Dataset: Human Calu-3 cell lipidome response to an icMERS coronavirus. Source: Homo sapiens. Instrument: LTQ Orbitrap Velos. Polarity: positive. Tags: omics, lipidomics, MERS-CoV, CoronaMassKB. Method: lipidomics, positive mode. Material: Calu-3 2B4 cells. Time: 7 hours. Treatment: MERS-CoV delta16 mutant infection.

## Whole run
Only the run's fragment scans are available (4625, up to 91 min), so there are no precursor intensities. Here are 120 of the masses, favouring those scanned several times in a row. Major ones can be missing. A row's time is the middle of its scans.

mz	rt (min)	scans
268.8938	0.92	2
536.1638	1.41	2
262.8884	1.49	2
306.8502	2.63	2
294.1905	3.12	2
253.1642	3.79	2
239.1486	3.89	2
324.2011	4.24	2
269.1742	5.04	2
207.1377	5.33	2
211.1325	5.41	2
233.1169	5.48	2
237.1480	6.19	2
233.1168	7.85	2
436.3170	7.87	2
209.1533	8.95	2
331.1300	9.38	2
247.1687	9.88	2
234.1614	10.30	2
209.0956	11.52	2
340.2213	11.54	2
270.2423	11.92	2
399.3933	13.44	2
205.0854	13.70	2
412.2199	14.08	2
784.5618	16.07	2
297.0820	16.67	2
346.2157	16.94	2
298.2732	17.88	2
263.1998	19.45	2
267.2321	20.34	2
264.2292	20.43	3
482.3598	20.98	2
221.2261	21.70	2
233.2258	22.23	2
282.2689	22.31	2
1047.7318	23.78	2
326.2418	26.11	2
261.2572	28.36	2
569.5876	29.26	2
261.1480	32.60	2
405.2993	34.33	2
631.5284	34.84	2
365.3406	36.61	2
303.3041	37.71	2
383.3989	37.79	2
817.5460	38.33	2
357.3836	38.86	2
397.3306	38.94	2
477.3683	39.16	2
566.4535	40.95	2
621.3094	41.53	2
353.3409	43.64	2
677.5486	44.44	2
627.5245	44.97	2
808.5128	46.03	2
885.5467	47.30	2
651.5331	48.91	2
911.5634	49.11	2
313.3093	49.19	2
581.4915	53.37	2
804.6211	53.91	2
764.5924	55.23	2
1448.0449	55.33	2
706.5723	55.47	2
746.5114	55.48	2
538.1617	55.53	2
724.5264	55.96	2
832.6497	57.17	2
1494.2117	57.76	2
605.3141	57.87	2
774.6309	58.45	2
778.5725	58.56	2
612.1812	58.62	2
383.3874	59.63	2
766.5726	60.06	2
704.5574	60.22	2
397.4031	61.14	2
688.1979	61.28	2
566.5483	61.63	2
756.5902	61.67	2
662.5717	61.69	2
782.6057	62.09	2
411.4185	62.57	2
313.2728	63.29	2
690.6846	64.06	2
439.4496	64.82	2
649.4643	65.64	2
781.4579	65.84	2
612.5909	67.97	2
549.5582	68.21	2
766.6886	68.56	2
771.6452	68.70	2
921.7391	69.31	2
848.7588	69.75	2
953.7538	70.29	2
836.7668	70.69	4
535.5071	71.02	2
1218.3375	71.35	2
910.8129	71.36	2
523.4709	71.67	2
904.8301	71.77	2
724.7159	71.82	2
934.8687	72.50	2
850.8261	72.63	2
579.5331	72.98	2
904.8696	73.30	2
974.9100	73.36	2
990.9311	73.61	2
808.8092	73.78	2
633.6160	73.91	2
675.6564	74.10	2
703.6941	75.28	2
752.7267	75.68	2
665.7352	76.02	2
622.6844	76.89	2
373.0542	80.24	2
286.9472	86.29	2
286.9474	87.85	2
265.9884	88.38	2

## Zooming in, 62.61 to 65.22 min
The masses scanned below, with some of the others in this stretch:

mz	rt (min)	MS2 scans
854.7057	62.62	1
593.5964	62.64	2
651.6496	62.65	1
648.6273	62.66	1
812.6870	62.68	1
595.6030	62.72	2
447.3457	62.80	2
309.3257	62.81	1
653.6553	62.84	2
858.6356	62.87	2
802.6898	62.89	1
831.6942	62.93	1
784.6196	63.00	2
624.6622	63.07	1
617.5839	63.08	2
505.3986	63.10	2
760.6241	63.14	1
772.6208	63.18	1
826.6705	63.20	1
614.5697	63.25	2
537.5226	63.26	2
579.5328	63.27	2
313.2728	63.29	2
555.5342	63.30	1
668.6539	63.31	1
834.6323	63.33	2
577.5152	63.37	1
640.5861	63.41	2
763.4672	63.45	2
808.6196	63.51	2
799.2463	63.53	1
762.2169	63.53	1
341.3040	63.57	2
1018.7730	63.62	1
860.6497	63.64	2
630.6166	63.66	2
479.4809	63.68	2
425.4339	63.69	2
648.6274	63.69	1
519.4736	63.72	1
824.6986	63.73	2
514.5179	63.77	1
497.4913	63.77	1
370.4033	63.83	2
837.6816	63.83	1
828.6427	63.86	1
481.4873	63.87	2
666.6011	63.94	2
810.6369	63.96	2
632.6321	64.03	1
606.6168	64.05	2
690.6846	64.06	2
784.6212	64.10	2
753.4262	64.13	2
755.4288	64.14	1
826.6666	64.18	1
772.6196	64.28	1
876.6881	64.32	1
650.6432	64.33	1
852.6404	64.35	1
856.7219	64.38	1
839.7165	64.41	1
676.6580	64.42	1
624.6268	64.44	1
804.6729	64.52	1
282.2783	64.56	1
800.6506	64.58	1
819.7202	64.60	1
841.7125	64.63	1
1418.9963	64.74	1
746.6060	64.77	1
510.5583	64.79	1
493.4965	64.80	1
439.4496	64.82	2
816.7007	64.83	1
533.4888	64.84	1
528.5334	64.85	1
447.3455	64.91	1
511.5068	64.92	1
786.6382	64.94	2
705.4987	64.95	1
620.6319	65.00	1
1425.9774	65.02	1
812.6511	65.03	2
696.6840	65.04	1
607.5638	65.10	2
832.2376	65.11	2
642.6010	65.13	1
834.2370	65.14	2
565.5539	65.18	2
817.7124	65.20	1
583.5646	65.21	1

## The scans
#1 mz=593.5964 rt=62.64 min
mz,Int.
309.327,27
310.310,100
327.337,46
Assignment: Likely CCCCCCCCCCCCCCCCCC(=O)NCCNC(=O)CCCCCCCCCCCCCCCCC or a close isomer (C38H76N2O2, [M+H]+). Confidence 0.75. Likely class: Fatty Acyls.
Annotated peaks: 309.327 = C20H41N2+ | 310.310 = C20H40NO+ | 327.337 = C20H43N2O+

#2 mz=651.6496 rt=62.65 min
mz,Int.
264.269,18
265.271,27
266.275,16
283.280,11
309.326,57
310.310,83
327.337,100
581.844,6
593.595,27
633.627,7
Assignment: Likely inorganic or metal-containing ion. A better scan would help confirm this. Confidence 0.78.

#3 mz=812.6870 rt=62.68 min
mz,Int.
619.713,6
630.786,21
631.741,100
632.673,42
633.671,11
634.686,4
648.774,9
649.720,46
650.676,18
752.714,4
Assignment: Tentative composition C48H92NO8+. The selected precursor is its M+2 isotope peak.

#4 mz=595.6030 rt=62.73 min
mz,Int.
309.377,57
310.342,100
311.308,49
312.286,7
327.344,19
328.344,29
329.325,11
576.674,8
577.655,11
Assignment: Tentative composition C38H77N2O2+. The selected precursor is its M+2 isotope peak.

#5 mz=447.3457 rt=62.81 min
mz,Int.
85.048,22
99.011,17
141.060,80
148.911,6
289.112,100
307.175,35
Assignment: Tentative composition C28H47O4+. A better scan would help confirm this. Some main peaks are unassigned, so the spectrum may be mixed.

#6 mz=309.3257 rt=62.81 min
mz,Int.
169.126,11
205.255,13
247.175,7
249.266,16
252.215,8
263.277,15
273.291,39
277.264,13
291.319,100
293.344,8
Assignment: Formula: undetermined. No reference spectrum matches.

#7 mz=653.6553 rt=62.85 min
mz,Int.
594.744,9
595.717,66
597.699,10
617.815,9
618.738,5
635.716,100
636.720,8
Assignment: Likely inorganic or metal-containing ion. Confidence 0.65.

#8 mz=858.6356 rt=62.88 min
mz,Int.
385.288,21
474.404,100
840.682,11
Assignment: The ion is C51H89NO7P+. A better scan would help confirm this.

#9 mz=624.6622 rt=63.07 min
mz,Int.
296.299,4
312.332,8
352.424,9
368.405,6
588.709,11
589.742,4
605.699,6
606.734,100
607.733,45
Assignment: The ion is C41H86NO2+. A better scan would help confirm this.

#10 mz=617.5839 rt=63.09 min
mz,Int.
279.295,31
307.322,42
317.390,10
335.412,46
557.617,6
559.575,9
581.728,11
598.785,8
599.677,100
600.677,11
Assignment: Tentative composition C41H77O3+. A better scan would help confirm this. Some main peaks are unassigned, so the spectrum may be mixed.

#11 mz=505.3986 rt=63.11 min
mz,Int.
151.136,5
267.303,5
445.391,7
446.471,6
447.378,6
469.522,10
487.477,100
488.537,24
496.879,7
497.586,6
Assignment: Tentative composition C30H53N2O4+. A better scan would help confirm this. Some main peaks are unassigned, so the spectrum may be mixed.

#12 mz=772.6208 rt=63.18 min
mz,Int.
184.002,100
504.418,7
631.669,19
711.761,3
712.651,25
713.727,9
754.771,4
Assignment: Tentative composition C44H87NO7P+.

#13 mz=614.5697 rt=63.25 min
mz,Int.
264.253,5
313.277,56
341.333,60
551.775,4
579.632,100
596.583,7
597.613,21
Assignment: Tentative composition C37H76NO5+. A better scan would help confirm this. Some main peaks are unassigned, so the spectrum may be mixed.

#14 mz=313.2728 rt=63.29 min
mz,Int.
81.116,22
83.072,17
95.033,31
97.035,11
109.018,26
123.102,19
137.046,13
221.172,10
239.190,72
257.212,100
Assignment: Tentative composition C19H37O3+. Some main peaks are unassigned, so the spectrum may be mixed.

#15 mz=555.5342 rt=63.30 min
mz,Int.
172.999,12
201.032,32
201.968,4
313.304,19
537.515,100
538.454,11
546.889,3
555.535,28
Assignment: Tentative composition C35H71O4+. A better scan would help confirm this. Some main peaks are unassigned, so the spectrum may be mixed.

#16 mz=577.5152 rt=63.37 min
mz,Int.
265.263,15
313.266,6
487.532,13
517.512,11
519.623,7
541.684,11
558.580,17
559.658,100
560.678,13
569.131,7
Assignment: Likely inorganic or metal-containing ion. Confidence 0.65.

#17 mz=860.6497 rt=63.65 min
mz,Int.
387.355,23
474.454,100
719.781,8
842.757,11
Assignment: The ion is C51H91NO7P+. A better scan would help confirm this. Confidence 0.91.

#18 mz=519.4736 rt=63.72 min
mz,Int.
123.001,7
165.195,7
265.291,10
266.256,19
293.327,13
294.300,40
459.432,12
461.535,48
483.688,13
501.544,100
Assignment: Tentative composition C32H64NaO3+. Another ion of the same compound would help confirm this.

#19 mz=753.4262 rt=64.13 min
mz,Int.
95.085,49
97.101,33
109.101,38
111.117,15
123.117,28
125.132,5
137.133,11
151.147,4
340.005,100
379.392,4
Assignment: Fragments with one fitting formula: 137.133 C10H17+, 125.132 C9H17+, 123.117 C9H15+, 111.117 C8H15+, 109.101 C8H13+, 97.101 C7H13+, 95.085 C7H11+. Formula: undetermined. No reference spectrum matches.

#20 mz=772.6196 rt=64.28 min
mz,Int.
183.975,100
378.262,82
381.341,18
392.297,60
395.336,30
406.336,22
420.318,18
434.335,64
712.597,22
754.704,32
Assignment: Tentative composition C44H87NO7P+. A better scan would help confirm this.

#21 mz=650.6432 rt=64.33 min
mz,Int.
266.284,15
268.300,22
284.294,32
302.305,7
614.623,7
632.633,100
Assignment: Tentatively the lipid Cer 42:1;O2 (C42H83NO3, [M+H]+). Confidence 0.67.
Annotated peaks: 266.284 = C18H36N+ | 268.300 = C18H38N+ | 284.294 = C18H38NO+ | 302.305 = C18H40NO2+ | 614.623 = C42H80NO+ loss of 2 H2O | 632.633 = C42H82NO2+ loss of H2O

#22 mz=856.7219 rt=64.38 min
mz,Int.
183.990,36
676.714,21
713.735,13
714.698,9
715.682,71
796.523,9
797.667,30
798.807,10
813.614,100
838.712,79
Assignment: Tentative composition C50H98NO9+.

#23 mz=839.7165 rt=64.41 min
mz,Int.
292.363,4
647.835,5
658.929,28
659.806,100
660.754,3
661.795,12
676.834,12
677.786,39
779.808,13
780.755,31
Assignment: Tentative composition C50H96NO8+. The selected precursor is its M+1 isotope peak.

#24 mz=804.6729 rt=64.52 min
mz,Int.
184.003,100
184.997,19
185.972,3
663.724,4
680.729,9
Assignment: Tentative composition C46H93NO7P+. The selected precursor is its M+2 isotope peak.

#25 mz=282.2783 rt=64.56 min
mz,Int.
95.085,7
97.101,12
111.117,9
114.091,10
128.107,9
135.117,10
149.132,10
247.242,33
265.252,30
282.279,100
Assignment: Tentatively the lipid FA 18:1 amide (C18H35NO, [M+H]+). Confidence 0.61.
Annotated peaks: 95.085 = C7H11+ loss of C11H25NO | 97.101 = C7H13+ loss of C11H23NO | 111.117 = C8H15+ loss of C10H21NO | 114.091 = C6H12NO+ loss of C12H24 | 128.107 = C7H14NO+ loss of C11H22 | 135.117 = C10H15+ | 149.132 = C11H17+ | 247.242 = C18H31+ loss of H2O + NH3 | 265.252 = C18H33O+ loss of NH3 | 282.279 = precursor

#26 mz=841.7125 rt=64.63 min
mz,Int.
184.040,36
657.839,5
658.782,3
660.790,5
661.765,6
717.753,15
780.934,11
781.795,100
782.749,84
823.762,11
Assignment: The ion is C49H98N2O6P+. A better scan would help confirm this.

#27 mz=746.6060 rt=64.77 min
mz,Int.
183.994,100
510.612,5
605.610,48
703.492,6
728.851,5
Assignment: Formula candidates: C42H85NO7P+ 0.08. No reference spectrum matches.

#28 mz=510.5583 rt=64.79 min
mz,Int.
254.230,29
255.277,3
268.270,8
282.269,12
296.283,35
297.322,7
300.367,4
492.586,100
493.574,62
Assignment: Tentative composition C34H72NO+. A better scan would help confirm this.

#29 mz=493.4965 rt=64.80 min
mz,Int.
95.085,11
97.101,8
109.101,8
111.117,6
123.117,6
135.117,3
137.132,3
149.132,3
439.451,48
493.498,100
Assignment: Tentative composition C33H65O2+. A better scan would help confirm this. Confidence 0.71.
Annotated peaks: 95.085 = C7H11+ | 97.101 = C7H13+ | 109.101 = C8H13+ | 111.117 = C8H15+ | 123.117 = C9H15+ | 135.117 = C10H15+ | 137.132 = C10H17+ | 149.132 = C11H17+ | 439.451 = C29H59O2+ loss of C4H6 | 493.498 = precursor

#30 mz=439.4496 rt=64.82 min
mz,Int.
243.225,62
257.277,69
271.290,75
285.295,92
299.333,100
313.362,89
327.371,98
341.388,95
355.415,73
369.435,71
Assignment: The ion is C29H59O2+. A better scan would help confirm this. Some main peaks are unassigned, so the spectrum may be mixed.

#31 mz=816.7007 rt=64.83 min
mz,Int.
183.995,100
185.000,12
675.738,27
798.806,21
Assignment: Tentative composition C47H96N2O6P+. The selected precursor is its M+1 isotope peak.

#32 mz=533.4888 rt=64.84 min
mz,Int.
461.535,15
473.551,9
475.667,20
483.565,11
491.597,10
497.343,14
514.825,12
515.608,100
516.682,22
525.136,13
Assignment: Tentative composition C33H66NaO3+. Another ion of the same compound would help confirm this.

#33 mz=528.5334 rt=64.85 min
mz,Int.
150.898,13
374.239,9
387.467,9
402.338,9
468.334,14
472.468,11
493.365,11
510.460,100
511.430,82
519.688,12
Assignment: Tentative composition C33H70NO3+. A better scan would help confirm this. Some main peaks are unassigned, so the spectrum may be mixed.

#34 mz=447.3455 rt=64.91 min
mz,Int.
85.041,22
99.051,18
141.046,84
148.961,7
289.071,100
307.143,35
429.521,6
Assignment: Tentative composition C28H47O4+. A better scan would help confirm this. Some main peaks are unassigned, so the spectrum may be mixed.

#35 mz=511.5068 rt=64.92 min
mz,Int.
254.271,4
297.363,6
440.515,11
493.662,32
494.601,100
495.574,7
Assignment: Likely inorganic or metal-containing ion. Confidence 0.65.

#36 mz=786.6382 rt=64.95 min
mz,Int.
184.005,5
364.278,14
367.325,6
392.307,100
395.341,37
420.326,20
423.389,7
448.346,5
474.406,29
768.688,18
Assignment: Tentatively the lipid PE O-40:2 (C45H88NO7P, [M+H]+). A better scan would help confirm this. Confidence 0.51.
Annotated peaks: 420.326 = C29H42NO+ | 474.406 = C27H57NO3P+

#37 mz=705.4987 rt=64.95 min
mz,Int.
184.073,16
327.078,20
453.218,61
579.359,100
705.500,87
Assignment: Tentative composition C45H70O4P+. A better scan would help confirm this. Confidence 0.71.
Annotated peaks: 327.078 = C18H16O4P+ | 453.218 = C27H34O4P+ | 579.359 = C36H52O4P+ loss of C9H18 | 705.500 = precursor
Structure candidates for C45H69O4P [M+H]+, most likely first: tris(4-nonylphenyl) phosphate, CCCCCCCCCc1ccc(OP(=O)(Oc2ccc(CCCCCCCCC)cc2)Oc2ccc(CCCCCCCCC)cc2)cc1 5% | tris(2-nonylphenyl) phosphate, CCCCCCCCCc1ccccc1OP(=O)(Oc1ccccc1CCCCCCCCC)Oc1ccccc1CCCCCCCCC 5% | other 90%

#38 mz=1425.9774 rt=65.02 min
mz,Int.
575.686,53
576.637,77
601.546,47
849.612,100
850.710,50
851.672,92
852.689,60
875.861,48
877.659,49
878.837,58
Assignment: Tentative composition C79H143O17P2+. Another ion of the same compound would help confirm this. Some main peaks are unassigned, so the spectrum may be mixed.

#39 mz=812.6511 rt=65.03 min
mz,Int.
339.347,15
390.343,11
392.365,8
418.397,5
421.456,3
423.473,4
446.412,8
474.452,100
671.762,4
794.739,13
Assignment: Likely formula C47H90NO7P ([M+H]+, ion C47H91NO7P+). Confidence 0.92. Likely class: Glycerophospholipids. A better scan would help confirm this.
Annotated peaks: 474.452 = C28H60NO4+

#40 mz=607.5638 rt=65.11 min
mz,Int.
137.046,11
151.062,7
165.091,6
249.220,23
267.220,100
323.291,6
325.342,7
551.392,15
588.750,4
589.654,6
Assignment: The ion is C39H75O4+. A better scan would help confirm this.

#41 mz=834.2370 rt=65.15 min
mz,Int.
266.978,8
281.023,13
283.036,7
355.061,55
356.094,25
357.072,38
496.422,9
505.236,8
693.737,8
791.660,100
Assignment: Likely siloxane background ion. A better scan would help confirm this. Confidence 0.93.

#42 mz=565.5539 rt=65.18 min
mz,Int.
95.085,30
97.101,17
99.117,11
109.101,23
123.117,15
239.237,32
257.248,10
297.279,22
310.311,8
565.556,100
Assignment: Formula candidates: C37H73O3+ 0.84. If right, neutral C37H72O3, [M+H]+. Under C37H73O3+: fragments: 297.279 C19H37O2+, 257.248 C16H33O2+, 239.237 C16H31O+, 123.117 C9H15+, 109.101 C8H13+, 99.117 C7H15+, 97.101 C7H13+, 95.085 C7H11+. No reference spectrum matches.

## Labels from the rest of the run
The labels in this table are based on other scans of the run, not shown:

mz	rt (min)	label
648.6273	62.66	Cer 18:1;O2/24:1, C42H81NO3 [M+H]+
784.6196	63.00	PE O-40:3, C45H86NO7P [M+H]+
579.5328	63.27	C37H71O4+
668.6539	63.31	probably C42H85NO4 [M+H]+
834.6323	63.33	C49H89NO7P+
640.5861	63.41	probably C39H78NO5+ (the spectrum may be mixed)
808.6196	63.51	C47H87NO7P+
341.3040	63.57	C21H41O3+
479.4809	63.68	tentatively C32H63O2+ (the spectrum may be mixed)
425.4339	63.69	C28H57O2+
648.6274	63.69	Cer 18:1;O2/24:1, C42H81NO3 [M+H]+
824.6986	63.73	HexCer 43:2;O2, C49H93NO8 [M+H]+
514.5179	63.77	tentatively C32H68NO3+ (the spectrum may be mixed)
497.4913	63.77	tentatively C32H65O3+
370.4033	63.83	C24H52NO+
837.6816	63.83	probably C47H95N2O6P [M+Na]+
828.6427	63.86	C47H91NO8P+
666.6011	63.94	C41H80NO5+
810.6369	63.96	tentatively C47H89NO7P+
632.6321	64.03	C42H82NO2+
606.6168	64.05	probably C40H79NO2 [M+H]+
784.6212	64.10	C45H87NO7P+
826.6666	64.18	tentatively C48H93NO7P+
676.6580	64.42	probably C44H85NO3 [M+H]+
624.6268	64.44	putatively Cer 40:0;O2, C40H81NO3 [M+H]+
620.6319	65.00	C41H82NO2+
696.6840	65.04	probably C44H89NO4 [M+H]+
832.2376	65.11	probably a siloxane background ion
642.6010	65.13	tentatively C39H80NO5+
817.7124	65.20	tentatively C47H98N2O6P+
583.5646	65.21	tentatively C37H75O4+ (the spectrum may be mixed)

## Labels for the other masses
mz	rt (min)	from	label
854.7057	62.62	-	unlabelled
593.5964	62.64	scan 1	likely CCCCCCCCCCCCCCCCCC(=O)NCCNC(=O)CCCCCCCCCCCCCCCCC or an isomer, C38H76N2O2 [M+H]+, usually a lab contaminant
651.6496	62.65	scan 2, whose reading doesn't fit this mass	unlabelled
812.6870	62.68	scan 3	perhaps an isotope peak of C48H92NO8+
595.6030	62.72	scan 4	perhaps an isotope peak of C38H77N2O2+
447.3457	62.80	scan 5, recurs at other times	tentatively C28H47O4+ (the spectrum may be mixed) (perhaps background, or a peak's tail)
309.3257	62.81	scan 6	unlabelled
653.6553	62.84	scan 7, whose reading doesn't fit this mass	unlabelled
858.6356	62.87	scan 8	probably C51H89NO7P+
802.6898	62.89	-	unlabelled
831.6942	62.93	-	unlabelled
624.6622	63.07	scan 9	probably C41H86NO2+
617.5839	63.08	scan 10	tentatively C41H77O3+ (the spectrum may be mixed)
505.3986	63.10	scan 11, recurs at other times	tentatively C30H53N2O4+ (the spectrum may be mixed) (perhaps background, or a peak's tail)
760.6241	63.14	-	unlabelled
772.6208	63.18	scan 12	tentatively C44H87NO7P+
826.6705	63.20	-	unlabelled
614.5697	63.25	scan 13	tentatively C37H76NO5+ (the spectrum may be mixed)
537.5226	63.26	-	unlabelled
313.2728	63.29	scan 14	tentatively C19H37O3+ (the spectrum may be mixed)
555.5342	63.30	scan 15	tentatively C35H71O4+ (the spectrum may be mixed)
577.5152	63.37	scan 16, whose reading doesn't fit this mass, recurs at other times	unlabelled (perhaps background, or a peak's tail)
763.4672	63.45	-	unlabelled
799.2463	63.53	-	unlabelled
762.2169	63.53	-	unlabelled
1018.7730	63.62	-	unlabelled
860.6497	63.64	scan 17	probably C51H91NO7P+
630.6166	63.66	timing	probably [M+H-H2O]+ of the molecule that gives 648.6274 (Cer 18:1;O2/24:1)
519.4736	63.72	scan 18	tentatively C32H64NaO3+
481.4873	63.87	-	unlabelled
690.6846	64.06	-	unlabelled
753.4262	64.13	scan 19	unlabelled
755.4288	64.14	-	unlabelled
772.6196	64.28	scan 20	tentatively C44H87NO7P+
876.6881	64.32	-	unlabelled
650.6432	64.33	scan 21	tentatively Cer 42:1;O2, C42H83NO3 [M+H]+
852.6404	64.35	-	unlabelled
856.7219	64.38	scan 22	tentatively C50H98NO9+
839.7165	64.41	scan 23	perhaps an isotope peak of C50H96NO8+
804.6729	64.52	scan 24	perhaps an isotope peak of C46H93NO7P+
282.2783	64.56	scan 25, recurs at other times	tentatively FA 18:1 amide, C18H35NO [M+H]+, usually a lab contaminant (perhaps background, or a peak's tail)
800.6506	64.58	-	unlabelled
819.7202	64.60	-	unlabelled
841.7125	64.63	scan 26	probably C49H98N2O6P+
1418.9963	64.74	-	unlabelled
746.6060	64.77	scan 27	unlabelled
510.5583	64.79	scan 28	tentatively C34H72NO+
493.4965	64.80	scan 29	tentatively C33H65O2+
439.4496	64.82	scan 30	probably C29H59O2+ (the spectrum may be mixed)
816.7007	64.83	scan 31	perhaps an isotope peak of C47H96N2O6P+
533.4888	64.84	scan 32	tentatively C33H66NaO3+
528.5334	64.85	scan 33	tentatively C33H70NO3+ (the spectrum may be mixed)
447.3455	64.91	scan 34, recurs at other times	tentatively C28H47O4+ (the spectrum may be mixed) (perhaps background, or a peak's tail)
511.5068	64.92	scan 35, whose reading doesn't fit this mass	unlabelled
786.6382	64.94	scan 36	tentatively PE O-40:2, C45H88NO7P [M+H]+
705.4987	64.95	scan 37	tentatively C45H70O4P+
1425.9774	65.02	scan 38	tentatively C79H143O17P2+ (the spectrum may be mixed)
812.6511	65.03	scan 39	probably C47H90NO7P [M+H]+
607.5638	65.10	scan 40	probably C39H75O4+
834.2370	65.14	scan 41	probably a siloxane background ion
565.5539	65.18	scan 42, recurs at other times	unlabelled (perhaps background, or a peak's tail)

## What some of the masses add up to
- At 63.69 min, 2 masses probably come from one molecule, Cer 18:1;O2/24:1 (C42H81NO3): 648.6274 [M+H]+ and 630.6166 [M+H-H2O]+.